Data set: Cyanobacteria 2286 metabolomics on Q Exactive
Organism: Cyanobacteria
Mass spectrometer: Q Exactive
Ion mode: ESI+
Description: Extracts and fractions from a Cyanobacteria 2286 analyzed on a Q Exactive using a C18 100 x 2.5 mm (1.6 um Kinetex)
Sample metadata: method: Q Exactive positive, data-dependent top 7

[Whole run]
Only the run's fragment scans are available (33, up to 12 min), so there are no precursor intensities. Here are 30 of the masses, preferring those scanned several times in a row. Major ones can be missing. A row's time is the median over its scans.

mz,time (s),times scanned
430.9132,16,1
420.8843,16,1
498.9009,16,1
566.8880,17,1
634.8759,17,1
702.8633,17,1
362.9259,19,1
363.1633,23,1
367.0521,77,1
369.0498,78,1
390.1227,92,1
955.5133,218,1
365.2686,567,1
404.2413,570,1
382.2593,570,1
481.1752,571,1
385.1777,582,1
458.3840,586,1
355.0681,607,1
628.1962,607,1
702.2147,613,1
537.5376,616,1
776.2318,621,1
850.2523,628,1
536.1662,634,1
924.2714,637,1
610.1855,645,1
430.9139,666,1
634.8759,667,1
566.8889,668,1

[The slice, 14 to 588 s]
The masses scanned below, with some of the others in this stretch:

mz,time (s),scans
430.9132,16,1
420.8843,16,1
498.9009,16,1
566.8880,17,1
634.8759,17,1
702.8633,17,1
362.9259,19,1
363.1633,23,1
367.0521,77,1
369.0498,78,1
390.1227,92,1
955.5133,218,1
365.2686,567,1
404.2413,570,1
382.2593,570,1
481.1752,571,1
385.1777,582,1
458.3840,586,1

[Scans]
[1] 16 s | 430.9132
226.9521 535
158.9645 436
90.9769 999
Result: Reads as salt cluster ion. Estimated probability 0.80.

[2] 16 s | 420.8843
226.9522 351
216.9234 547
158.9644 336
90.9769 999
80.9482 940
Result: Reads as inorganic or metal-containing ion. Estimated probability 0.80.

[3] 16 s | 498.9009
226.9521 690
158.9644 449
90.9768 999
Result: Reads as salt cluster ion. Estimated probability 0.96.

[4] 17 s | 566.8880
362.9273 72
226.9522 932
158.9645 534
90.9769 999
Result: Reads as salt cluster ion. Estimated probability 0.80.

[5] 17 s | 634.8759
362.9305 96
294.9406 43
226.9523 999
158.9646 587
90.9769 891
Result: Reads as salt cluster ion. Estimated probability 0.80.

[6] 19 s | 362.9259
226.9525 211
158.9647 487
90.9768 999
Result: Reads as salt cluster ion. Estimated probability 0.80.

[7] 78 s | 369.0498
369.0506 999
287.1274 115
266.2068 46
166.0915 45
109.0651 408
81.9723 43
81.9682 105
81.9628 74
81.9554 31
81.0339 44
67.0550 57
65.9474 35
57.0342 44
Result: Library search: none. No confident formula.

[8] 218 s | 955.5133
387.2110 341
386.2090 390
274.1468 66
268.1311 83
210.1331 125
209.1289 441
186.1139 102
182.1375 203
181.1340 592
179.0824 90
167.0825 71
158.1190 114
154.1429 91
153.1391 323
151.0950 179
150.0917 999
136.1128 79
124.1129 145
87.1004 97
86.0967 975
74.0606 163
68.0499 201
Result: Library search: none. No confident formula.

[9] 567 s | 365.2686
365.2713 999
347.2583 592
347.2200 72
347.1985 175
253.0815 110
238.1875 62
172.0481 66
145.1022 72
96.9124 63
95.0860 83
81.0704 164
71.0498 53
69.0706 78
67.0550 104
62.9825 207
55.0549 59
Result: The ion is C22H37O4+. Estimated probability 0.99.
Annotated peaks: 55.0549: C4H7+; 67.0550: C5H7+; 69.0706: C5H9+; 71.0498: C4H7O+; 81.0704: C6H9+; 95.0860: C7H11+; 145.1022: C11H13+; 347.2583: C22H35O3+; 365.2713: C22H37O4+ precursor

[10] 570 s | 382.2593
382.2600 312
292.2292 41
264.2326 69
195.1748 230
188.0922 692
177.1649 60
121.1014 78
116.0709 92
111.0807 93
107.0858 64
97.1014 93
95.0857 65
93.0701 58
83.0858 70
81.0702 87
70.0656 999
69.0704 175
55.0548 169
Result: Tentative composition C21H36NO5+. Estimated probability 0.87.
Annotated peaks: 55.0548: C4H7+; 69.0704: C5H9+; 70.0656: C4H8N+; 81.0702: C6H9+; 83.0858: C6H11+; 93.0701: C7H9+; 95.0857: C7H11+; 97.1014: C7H13+; 107.0858: C8H11+; 111.0807: C7H11O+; 116.0709: C5H10NO2+; 121.1014: C9H13+; 177.1649: C13H21+; 188.0922: C8H14NO4+; 195.1748: C13H23O+; 264.2326: C17H30NO+; 292.2292: C18H30NO2+; 382.2600: C21H36NO5+ precursor

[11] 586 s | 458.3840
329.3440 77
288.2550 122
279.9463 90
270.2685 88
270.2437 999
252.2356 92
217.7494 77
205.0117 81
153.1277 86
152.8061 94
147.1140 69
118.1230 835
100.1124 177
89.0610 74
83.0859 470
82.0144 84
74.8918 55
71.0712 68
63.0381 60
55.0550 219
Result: C26H52NO5+; most likely C26H51NO5 as [M+H]+. No structure assigned. Estimated probability 0.96. Class: Fatty Acyls.
Annotated peaks: 55.0550: C4H7+; 83.0859: C6H11+; 100.1124: C6H14N+; 118.1230: C6H16NO+; 153.1277: C10H17O+; 270.2437: C16H32NO2+; 288.2550: C16H34NO3+; 329.3440: C21H45O2+

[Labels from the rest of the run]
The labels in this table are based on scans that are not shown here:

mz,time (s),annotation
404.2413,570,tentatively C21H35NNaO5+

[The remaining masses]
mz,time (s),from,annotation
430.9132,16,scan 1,probably a salt cluster ion
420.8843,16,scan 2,probably an inorganic or metal-containing ion
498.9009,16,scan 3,probably a salt cluster ion
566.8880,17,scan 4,probably a salt cluster ion
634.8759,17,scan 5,probably a salt cluster ion
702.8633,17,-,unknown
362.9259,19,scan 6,probably a salt cluster ion
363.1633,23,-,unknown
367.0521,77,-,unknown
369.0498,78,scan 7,unknown
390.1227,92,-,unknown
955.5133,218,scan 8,unknown
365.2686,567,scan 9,C22H37O4+
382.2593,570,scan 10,tentatively C21H36NO5+
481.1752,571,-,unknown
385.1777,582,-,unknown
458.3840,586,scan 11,probably C26H51NO5 [M+H]+